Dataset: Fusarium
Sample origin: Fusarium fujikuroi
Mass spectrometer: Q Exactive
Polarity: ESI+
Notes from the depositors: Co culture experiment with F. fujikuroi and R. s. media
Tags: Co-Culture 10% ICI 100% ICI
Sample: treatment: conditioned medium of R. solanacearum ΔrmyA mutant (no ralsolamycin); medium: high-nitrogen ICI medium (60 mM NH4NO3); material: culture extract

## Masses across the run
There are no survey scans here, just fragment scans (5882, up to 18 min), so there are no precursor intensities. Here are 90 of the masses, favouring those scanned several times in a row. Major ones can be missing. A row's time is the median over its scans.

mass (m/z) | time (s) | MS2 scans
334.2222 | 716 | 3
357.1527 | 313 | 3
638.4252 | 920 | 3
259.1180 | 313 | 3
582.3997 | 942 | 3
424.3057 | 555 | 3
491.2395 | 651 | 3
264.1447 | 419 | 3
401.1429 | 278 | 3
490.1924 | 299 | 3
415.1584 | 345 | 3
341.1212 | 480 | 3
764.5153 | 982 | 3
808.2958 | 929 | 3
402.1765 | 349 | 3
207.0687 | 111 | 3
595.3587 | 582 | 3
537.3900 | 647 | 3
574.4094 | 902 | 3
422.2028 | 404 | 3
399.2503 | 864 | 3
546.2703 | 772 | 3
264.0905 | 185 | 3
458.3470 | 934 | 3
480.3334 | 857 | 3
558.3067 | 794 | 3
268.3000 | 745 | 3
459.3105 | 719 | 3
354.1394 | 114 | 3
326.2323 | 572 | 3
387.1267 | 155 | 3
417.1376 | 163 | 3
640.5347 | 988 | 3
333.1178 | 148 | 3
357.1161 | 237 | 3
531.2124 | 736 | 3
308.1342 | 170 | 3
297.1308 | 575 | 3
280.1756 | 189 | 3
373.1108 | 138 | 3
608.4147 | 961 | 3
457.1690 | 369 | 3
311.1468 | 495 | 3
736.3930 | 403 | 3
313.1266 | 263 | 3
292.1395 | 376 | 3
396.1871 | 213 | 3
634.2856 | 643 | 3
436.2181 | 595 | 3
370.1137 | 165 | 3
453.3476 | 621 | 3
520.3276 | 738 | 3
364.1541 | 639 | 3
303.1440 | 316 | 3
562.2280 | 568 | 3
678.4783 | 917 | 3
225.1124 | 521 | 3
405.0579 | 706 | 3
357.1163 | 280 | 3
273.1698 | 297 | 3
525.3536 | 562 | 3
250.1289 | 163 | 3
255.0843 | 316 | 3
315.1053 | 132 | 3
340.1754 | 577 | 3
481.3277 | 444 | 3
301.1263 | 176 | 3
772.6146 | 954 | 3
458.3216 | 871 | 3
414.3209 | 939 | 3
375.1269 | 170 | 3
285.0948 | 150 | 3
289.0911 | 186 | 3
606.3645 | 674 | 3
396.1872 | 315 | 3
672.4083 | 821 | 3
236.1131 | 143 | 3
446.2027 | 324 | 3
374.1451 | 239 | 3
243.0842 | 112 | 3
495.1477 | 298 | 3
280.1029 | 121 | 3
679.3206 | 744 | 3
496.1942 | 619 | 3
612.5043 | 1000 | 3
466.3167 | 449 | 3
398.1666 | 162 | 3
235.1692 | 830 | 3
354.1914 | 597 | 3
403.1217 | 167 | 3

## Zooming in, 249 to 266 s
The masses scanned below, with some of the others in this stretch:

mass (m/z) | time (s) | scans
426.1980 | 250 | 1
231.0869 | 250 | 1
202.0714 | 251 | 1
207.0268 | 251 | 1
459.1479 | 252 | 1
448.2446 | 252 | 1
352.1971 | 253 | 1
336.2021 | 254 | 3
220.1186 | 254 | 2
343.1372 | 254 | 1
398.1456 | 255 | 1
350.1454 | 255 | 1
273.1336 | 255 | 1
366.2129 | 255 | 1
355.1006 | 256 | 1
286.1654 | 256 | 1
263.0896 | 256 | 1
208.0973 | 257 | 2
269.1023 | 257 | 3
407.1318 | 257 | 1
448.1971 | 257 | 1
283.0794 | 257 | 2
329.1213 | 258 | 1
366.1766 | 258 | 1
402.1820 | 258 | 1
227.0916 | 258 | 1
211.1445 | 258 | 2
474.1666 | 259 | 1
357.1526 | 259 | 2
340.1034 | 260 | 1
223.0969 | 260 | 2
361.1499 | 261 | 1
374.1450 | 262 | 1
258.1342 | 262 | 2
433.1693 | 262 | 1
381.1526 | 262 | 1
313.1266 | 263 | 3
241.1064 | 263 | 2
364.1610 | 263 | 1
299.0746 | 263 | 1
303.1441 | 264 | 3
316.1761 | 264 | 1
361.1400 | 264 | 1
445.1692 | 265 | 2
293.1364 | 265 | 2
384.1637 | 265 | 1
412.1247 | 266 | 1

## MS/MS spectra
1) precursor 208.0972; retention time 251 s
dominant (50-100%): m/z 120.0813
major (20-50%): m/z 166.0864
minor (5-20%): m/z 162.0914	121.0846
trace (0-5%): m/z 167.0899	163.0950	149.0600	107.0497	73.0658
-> Level 2: N-acetylphenylalanine | C11H13NO3 | [M+H]+ | CC(=O)NC(Cc1ccccc1)C(=O)O.
Fragment ions: 166.0864 C9H12NO2+ (C2H2O lost) | 162.0914 C10H12NO+ (CH2O2 lost) | 149.0600 C9H9O2+ from *C(Cc1ccccc1)C(=O)O | 120.0813 C8H10N+ phenylalanine immonium

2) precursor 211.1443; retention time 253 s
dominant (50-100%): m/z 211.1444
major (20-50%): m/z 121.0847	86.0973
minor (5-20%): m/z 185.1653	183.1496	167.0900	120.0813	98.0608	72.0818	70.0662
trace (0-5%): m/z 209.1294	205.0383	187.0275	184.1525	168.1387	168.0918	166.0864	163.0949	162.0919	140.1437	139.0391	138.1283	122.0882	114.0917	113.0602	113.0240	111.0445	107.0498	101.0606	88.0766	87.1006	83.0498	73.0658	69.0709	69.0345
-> Composition C11H19N2O2+; not identified further.
Fragment ions: 211.1444 precursor | 183.1496 C10H19N2O+ (CO lost) | 168.1387 C10H18NO+ (HNCO lost) | 166.0864 C9H12NO2+ (C2H7N lost) | 140.1437 C9H18N+ (C2HNO2 lost) | 120.0813 C8H10N+ (C3H9NO2 lost) | 114.0917 C6H12NO+ (C5H7NO lost) | 98.0608 C5H8NO+ (C6H11NO lost) | 88.0766 C4H10NO+ (C7H9NO lost) | 86.0973 C5H12N+ (C6H7NO2 lost) | 83.0498 C5H7O+ (C6H12N2O lost) | 72.0818 C4H10N+ (C7H9NO2 lost) | 70.0662 C4H8N+ (C7H11NO2 lost) | 69.0345 C4H5O+ (C7H14N2O lost)

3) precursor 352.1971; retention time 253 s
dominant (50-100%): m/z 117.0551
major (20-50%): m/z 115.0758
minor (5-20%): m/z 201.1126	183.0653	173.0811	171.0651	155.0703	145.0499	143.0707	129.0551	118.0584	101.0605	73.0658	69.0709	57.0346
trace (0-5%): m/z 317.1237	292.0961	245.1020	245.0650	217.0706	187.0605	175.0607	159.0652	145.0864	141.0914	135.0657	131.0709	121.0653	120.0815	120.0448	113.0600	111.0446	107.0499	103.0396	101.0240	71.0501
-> Tentative composition C15H30NO8+. The call may need more than this one scan.
Fragment ions: 201.1126 C10H17O4+ (C5H13NO4 lost) | 183.0653 C9H11O4+ | 173.0811 C8H13O4+ (C7H17NO4 lost) | 171.0651 C8H11O4+ | 155.0703 C8H11O3+ | 145.0499 C6H9O4+ | 135.0657 C5H11O4+ | 129.0551 C6H9O3+ | 117.0551 C5H9O3+ | 115.0758 C6H11O2+ | 111.0446 C6H7O2+ | 101.0605 C5H9O2+ | 73.0658 C4H9O+ | 69.0709 C5H9+ | 57.0346 C3H5O+

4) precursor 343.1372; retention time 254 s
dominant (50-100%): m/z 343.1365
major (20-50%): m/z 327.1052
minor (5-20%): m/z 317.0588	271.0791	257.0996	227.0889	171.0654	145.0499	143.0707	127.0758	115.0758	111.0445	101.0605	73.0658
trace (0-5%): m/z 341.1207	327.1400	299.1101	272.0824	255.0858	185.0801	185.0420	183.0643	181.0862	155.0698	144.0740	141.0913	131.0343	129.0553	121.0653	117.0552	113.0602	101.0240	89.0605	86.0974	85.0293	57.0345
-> Tentative composition C14H24NaO8+. The call may need more than this one scan.
Fragment ions: 343.1365 precursor | 327.1052 C13H20NaO8+ (CH4 lost) | 299.1101 C12H20NaO7+ (C2H4O lost) | 271.0791 C10H16NaO7+ (C4H8O lost) | 257.0996 C10H18NaO6+ (C4H6O2 lost) | 227.0889 C9H16NaO5+ (C5H8O3 lost) | 185.0801 C7H14NaO4+ (C7H10O4 lost) | 185.0420 C6H10NaO5+ (C8H14O3 lost) | 183.0643 C7H12NaO4+ (C7H12O4 lost) | 181.0862 C10H13O3+ | 171.0654 C8H11O4+ (C6H13NaO4 lost) | 155.0698 C8H11O3+ (C6H13NaO5 lost) | 145.0499 C6H9O4+ (C8H15NaO4 lost) | 141.0913 C8H13O2+ | 131.0343 C5H7O4+ | 129.0553 C6H9O3+ | 127.0758 C7H11O2+ | 121.0653 C8H9O+ | 117.0552 C5H9O3+ | 115.0758 C6H11O2+ | 113.0602 C6H9O2+ | 111.0445 C6H7O2+ | 101.0605 C5H9O2+ | 101.0240 C4H5O3+ | 89.0605 C4H9O2+ | 85.0293 C4H5O2+ | 73.0658 C4H9O+ | 57.0345 C3H5O+

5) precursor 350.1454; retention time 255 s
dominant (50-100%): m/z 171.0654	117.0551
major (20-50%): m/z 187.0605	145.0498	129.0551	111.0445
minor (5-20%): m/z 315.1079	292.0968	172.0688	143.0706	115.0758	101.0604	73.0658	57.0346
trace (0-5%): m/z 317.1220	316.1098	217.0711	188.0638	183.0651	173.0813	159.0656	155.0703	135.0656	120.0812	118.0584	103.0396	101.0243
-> Small ions: 117.0551 C5H9O3+, 73.0658 C4H9O+, 57.0346 C3H5O+.

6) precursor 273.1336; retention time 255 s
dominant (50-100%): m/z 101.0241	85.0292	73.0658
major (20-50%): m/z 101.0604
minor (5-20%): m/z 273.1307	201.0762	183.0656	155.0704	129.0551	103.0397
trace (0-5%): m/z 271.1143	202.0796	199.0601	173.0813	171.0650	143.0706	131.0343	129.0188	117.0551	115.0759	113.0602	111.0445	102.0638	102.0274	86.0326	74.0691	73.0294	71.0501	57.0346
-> Ranked ion formulas (unconfirmed): C13H21O6+ 0.77. If right, neutral C13H20O6, [M+H]+. Assuming C13H21O6+: fragment formulas: 201.0762 C9H13O5+, 183.0656 C9H11O4+, 173.0813 C8H13O4+, 155.0704 C8H11O3+, 129.0551 C6H9O3+, 111.0445 C6H7O2+, 103.0397 C4H7O3+, 101.0604 C5H9O2+, 101.0241 C4H5O3+, 85.0292 C4H5O2+, 73.0658 C4H9O+.

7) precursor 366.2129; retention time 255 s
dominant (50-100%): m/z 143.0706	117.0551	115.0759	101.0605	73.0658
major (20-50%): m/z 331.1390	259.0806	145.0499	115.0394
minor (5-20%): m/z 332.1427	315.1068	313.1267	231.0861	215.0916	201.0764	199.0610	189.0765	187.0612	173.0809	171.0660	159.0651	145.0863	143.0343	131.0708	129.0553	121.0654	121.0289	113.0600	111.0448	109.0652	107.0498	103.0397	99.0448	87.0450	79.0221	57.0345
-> Ranked ion formulas (unconfirmed): C16H32NO8+ 0.61. If right, neutral C16H28O8, [M+NH4]+. Assuming C16H32NO8+: fragment formulas: 201.0764 C9H13O5+, 199.0610 C9H11O5+, 189.0765 C8H13O5+, 187.0612 C8H11O5+, 173.0809 C8H13O4+, 171.0660 C8H11O4+, 159.0651 C7H11O4+, 145.0863 C7H13O3+, 145.0499 C6H9O4+, 143.0343 C6H7O4+, 131.0708 C6H11O3+, 129.0553 C6H9O3+, 121.0654 C8H9O+, 121.0289 C7H5O2+, 117.0551 C5H9O3+, 115.0759 C6H11O2+, 115.0394 C5H7O3+, 113.0600 C6H9O2+, 111.0448 C6H7O2+, 109.0652 C7H9O+, 107.0498 C7H7O+, 103.0397 C4H7O3+, 101.0605 C5H9O2+, 99.0448 C5H7O2+, 87.0450 C4H7O2+, 73.0658 C4H9O+, 57.0345 C3H5O+.

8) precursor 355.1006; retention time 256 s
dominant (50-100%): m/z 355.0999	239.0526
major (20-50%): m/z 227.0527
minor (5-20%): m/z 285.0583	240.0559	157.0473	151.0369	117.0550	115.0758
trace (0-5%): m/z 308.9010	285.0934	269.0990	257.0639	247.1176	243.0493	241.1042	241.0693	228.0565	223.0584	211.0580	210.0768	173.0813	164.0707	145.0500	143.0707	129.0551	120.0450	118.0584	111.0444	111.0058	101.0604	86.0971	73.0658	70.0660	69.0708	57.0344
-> Small ions: 117.0550 C5H9O3+, 73.0658 C4H9O+.

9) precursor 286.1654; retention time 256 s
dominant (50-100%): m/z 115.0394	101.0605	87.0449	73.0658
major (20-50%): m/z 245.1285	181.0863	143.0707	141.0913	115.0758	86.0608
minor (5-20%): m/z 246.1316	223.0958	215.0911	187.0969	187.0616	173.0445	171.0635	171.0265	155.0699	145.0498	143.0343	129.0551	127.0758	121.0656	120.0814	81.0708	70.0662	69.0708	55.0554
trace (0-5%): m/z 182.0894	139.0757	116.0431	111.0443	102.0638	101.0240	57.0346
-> Ranked ion formulas (unconfirmed): C14H24NO5+ 0.69. Assuming C14H24NO5+: fragments: 223.0958 C12H15O4+, 215.0911 C10H15O5+, 187.0969 C9H15O4+, 187.0616 C8H11O5+, 181.0863 C10H13O3+, 173.0445 C7H9O5+, 155.0699 C8H11O3+, 145.0498 C6H9O4+, 143.0343 C6H7O4+, 141.0913 C8H13O2+, 139.0757 C8H11O2+, 129.0551 C6H9O3+, 127.0758 C7H11O2+, 121.0656 C8H9O+, 120.0814 C8H10N+, 115.0758 C6H11O2+, 115.0394 C5H7O3+, 111.0443 C6H7O2+, 101.0605 C5H9O2+, 101.0240 C4H5O3+, 87.0449 C4H7O2+, 86.0608 C4H8NO+, 81.0708 C6H9+, 73.0658 C4H9O+, 70.0662 C4H8N+, 69.0708 C5H9+, 57.0346 C3H5O+, 55.0554 C4H7+.

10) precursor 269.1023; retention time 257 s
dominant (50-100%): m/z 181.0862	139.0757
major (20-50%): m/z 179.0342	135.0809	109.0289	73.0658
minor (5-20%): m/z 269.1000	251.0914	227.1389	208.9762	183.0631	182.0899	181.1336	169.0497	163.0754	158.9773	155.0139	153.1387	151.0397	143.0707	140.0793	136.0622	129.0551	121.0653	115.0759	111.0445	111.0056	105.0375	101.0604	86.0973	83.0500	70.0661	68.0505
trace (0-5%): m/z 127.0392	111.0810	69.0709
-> Level 4: C13H17O6+.
Fragment ions: 269.1000 precursor | 251.0914 C13H15O5+ (H2O lost) | 181.0862 C10H13O3+ (C3H4O3 lost) | 179.0342 C9H7O4+ (C4H10O2 lost) | 169.0497 C8H9O4+ (C5H8O2 lost) | 163.0754 C10H11O2+ (C3H6O4 lost) | 151.0397 C8H7O3+ (C5H10O3 lost) | 139.0757 C8H11O2+ (C5H6O4 lost) | 135.0809 C9H11O+ (C4H6O5 lost) | 129.0551 C6H9O3+ (C7H8O3 lost) | 127.0392 C6H7O3+ (C7H10O3 lost) | 121.0653 C8H9O+ (C5H8O5 lost) | 115.0759 C6H11O2+ (C7H6O4 lost) | 111.0810 C7H11O+ (C6H6O5 lost) | 111.0445 C6H7O2+ (C7H10O4 lost) | 109.0289 C6H5O2+ (C7H12O4 lost) | 101.0604 C5H9O2+ (C8H8O4 lost) | 83.0500 C5H7O+ (C8H10O5 lost) | 73.0658 C4H9O+ (C9H8O5 lost) | 69.0709 C5H9+

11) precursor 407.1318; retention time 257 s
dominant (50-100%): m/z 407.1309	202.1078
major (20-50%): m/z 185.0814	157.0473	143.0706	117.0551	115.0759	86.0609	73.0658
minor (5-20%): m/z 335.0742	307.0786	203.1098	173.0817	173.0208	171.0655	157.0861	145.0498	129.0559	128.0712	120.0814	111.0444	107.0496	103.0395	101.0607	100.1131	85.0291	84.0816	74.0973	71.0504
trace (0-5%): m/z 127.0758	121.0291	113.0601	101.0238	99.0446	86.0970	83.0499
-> Small ions: 129.0559 C6H9O3+, 120.0814 C8H10N+, 117.0551 C5H9O3+, 103.0395 C4H7O3+, 101.0607 C5H9O2+, 101.0238 C4H5O3+, 100.1131 C6H14N+, 86.0970 C5H12N+, 86.0609 C4H8NO+, 85.0291 C4H5O2+, 84.0816 C5H10N+, 83.0499 C5H7O+, 74.0973 C4H12N+, 73.0658 C4H9O+, 71.0504 C4H7O+. Possible markers: 84.0816 (lysine or pipecolate immonium).

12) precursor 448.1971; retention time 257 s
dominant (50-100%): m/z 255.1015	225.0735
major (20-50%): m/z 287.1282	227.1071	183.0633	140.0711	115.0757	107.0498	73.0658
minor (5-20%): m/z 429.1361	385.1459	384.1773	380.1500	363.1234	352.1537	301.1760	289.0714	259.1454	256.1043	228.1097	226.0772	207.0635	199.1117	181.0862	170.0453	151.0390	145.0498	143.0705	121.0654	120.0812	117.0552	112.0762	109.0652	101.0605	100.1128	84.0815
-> Tentative composition C23H30NO8+.
Fragment ions: 380.1500 C22H22NO5+ | 363.1234 C22H19O5+ | 289.0714 C15H13O6+ (C8H17NO2 lost) | 287.1282 C17H19O4+ (C6H11NO4 lost) | 255.1015 C16H15O3+ (C7H15NO5 lost) | 227.1071 C15H15O2+ | 199.1117 C14H15O+ | 181.0862 C10H13O3+ | 170.0453 C7H8NO4+ | 151.0390 C8H7O3+ | 145.0498 C6H9O4+ | 140.0711 C7H10NO2+ | 121.0654 C8H9O+ | 120.0812 C8H10N+ | 117.0552 C5H9O3+ | 115.0757 C6H11O2+ | 112.0762 C6H10NO+ | 109.0652 C7H9O+ | 107.0498 C7H7O+ | 101.0605 C5H9O2+ | 100.1128 C6H14N+ | 84.0815 C5H10N+ | 73.0658 C4H9O+

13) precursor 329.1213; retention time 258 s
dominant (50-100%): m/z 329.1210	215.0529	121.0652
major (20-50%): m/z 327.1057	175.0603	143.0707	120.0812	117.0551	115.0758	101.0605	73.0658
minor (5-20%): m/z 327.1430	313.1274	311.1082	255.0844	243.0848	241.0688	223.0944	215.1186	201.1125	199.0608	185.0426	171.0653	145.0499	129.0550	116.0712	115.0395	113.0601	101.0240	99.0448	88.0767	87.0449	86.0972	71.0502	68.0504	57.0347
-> Small ions: 120.0812 C8H10N+, 117.0551 C5H9O3+, 116.0712 C5H10NO2+, 115.0395 C5H7O3+, 101.0605 C5H9O2+, 101.0240 C4H5O3+, 99.0448 C5H7O2+, 88.0767 C4H10NO+, 87.0449 C4H7O2+, 86.0972 C5H12N+, 73.0658 C4H9O+, 71.0502 C4H7O+, 68.0504 C4H6N+, 57.0347 C3H5O+. Possible markers: 120.0812 (phenylalanine immonium). Ranked ion formulas (unconfirmed): C13H22NaO8+ 0.33.

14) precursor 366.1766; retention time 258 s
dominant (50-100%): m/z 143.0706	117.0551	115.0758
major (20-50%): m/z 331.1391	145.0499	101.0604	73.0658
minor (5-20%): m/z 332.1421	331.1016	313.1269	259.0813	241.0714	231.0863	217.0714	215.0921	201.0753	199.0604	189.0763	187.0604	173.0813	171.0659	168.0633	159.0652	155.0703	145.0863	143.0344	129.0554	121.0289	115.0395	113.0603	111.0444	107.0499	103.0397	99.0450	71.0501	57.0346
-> Ranked ion formulas (unconfirmed): C15H28NO9+ 0.68. Assuming C15H28NO9+: fragments: 331.1391 C15H23O8+, 231.0863 C10H15O6+, 217.0714 C9H13O6+, 215.0921 C10H15O5+, 201.0753 C9H13O5+, 199.0604 C9H11O5+, 189.0763 C8H13O5+, 187.0604 C8H11O5+, 173.0813 C8H13O4+, 171.0659 C8H11O4+, 159.0652 C7H11O4+, 155.0703 C8H11O3+, 145.0863 C7H13O3+, 145.0499 C6H9O4+, 143.0344 C6H7O4+, 129.0554 C6H9O3+, 121.0289 C7H5O2+, 117.0551 C5H9O3+, 115.0758 C6H11O2+, 115.0395 C5H7O3+, 113.0603 C6H9O2+, 111.0444 C6H7O2+, 107.0499 C7H7O+, 103.0397 C4H7O3+, 101.0604 C5H9O2+, 99.0450 C5H7O2+, 73.0658 C4H9O+, 71.0501 C4H7O+, 57.0346 C3H5O+.

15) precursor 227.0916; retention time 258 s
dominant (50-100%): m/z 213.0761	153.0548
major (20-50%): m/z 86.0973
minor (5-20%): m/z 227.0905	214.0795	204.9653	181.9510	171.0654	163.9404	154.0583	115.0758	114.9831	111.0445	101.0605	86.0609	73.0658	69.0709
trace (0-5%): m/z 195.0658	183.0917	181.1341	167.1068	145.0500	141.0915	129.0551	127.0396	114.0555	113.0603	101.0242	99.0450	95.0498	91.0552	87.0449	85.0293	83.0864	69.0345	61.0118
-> Small ions: 101.0605 C5H9O2+, 86.0609 C4H8NO+, 73.0658 C4H9O+, 69.0709 C5H9+.

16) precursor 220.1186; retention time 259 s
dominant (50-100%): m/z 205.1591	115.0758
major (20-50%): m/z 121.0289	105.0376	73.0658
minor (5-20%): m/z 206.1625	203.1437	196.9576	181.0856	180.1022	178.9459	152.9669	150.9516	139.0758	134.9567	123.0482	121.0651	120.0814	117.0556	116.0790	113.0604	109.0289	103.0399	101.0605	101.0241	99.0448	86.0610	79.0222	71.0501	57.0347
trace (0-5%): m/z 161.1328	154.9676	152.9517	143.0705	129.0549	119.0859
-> Tentative composition C9H18NO5+.

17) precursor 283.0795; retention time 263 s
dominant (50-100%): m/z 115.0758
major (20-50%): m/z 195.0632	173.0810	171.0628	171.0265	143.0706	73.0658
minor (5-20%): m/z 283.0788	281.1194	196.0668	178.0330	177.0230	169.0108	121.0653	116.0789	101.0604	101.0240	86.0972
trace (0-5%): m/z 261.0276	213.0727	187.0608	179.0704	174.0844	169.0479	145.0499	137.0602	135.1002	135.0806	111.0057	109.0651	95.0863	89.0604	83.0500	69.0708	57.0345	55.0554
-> Tentative composition C11H16NaO7+. Another ion of the same compound would help confirm this.
Fragment ions: 283.0788 precursor | 195.0632 C8H12NaO4+ (C3H4O3 lost) | 173.0810 C8H13O4+ (C3H3NaO3 lost) | 171.0628 C6H12NaO4+ (C5H4O3 lost) | 171.0265 C5H8NaO5+ (C6H8O2 lost) | 169.0108 C5H6NaO5+ (C6H10O2 lost) | 137.0602 C8H9O2+ (C3H7NaO5 lost) | 121.0653 C8H9O+ (C3H7NaO6 lost) | 115.0758 C6H11O2+ (C5H5NaO5 lost) | 111.0057 C3H4NaO3+ (C8H12O4 lost) | 109.0651 C7H9O+ (C4H7NaO6 lost) | 101.0604 C5H9O2+ (C6H7NaO5 lost) | 101.0240 C4H5O3+ (C7H11NaO4 lost) | 95.0863 C7H11+ (C4H5NaO7 lost) | 89.0604 C4H9O2+ (C7H7NaO5 lost) | 73.0658 C4H9O+ | 69.0708 C5H9+

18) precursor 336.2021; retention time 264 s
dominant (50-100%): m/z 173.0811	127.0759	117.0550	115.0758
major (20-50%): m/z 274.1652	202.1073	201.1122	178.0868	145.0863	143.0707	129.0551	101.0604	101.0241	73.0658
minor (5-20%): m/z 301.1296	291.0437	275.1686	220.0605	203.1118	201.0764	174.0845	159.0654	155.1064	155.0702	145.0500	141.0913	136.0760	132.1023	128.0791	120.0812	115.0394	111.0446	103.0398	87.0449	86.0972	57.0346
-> Ranked ion formulas (unconfirmed): C15H30NO7+ 0.75. Assuming C15H30NO7+: assigned ions: 274.1652 C13H24NO5+, 202.1073 C9H16NO4+, 201.1122 C10H17O4+, 178.0868 C10H12NO2+, 173.0811 C8H13O4+, 159.0654 C7H11O4+, 155.1064 C9H15O2+, 155.0702 C8H11O3+, 145.0863 C7H13O3+, 145.0500 C6H9O4+, 141.0913 C8H13O2+, 129.0551 C6H9O3+, 127.0759 C7H11O2+, 117.0550 C5H9O3+, 115.0758 C6H11O2+, 115.0394 C5H7O3+, 111.0446 C6H7O2+, 103.0398 C4H7O3+, 101.0604 C5H9O2+, 101.0241 C4H5O3+, 87.0449 C4H7O2+, 73.0658 C4H9O+, 57.0346 C3H5O+.

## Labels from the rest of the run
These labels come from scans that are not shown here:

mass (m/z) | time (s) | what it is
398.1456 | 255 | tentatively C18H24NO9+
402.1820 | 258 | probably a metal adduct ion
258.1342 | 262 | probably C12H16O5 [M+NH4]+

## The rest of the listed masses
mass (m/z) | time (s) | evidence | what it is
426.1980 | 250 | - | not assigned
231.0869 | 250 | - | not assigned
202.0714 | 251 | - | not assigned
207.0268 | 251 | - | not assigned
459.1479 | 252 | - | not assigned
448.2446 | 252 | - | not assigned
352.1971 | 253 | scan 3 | tentatively C15H30NO8+
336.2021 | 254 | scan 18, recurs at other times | not assigned (perhaps background, or a peak's tail)
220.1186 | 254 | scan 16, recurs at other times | tentatively C9H18NO5+ (perhaps background, or a peak's tail)
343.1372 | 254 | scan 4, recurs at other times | tentatively C14H24NaO8+ (perhaps background, or a peak's tail)
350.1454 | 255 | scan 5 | not assigned
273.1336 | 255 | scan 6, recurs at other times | not assigned (perhaps background, or a peak's tail)
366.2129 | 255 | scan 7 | not assigned
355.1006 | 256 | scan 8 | not assigned
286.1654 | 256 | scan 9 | not assigned
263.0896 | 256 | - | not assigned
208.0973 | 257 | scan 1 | putatively N-acetylphenylalanine, C11H13NO3 [M+H]+
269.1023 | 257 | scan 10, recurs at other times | C13H17O6+ (perhaps background, or a peak's tail)
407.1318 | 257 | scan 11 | not assigned
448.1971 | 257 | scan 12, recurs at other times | tentatively C23H30NO8+ (perhaps background, or a peak's tail)
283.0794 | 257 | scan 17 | tentatively C11H16NaO7+
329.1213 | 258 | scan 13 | not assigned
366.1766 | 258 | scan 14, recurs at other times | not assigned (perhaps background, or a peak's tail)
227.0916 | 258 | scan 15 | not assigned
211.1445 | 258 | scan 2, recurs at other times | C11H19N2O2+ (perhaps background, or a peak's tail)
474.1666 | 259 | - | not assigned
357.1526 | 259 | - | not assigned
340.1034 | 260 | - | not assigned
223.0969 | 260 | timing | probably [M+H-H2O]+ of the molecule that gives 258.1342 (C12H16O5)
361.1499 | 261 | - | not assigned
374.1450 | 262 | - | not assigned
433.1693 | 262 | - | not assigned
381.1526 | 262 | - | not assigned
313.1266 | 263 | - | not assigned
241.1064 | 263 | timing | probably [M+H]+ of the molecule that gives 258.1342 (C12H16O5)
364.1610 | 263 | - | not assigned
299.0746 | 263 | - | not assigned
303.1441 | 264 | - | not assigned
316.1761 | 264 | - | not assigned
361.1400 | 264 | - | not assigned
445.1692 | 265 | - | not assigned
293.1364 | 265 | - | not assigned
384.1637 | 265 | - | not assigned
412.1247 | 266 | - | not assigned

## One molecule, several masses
- At 262 s, 3 masses probably come from one molecule, C12H16O5: 258.1342 [M+NH4]+, 241.1064 [M+H]+ and 223.0969 [M+H-H2O]+.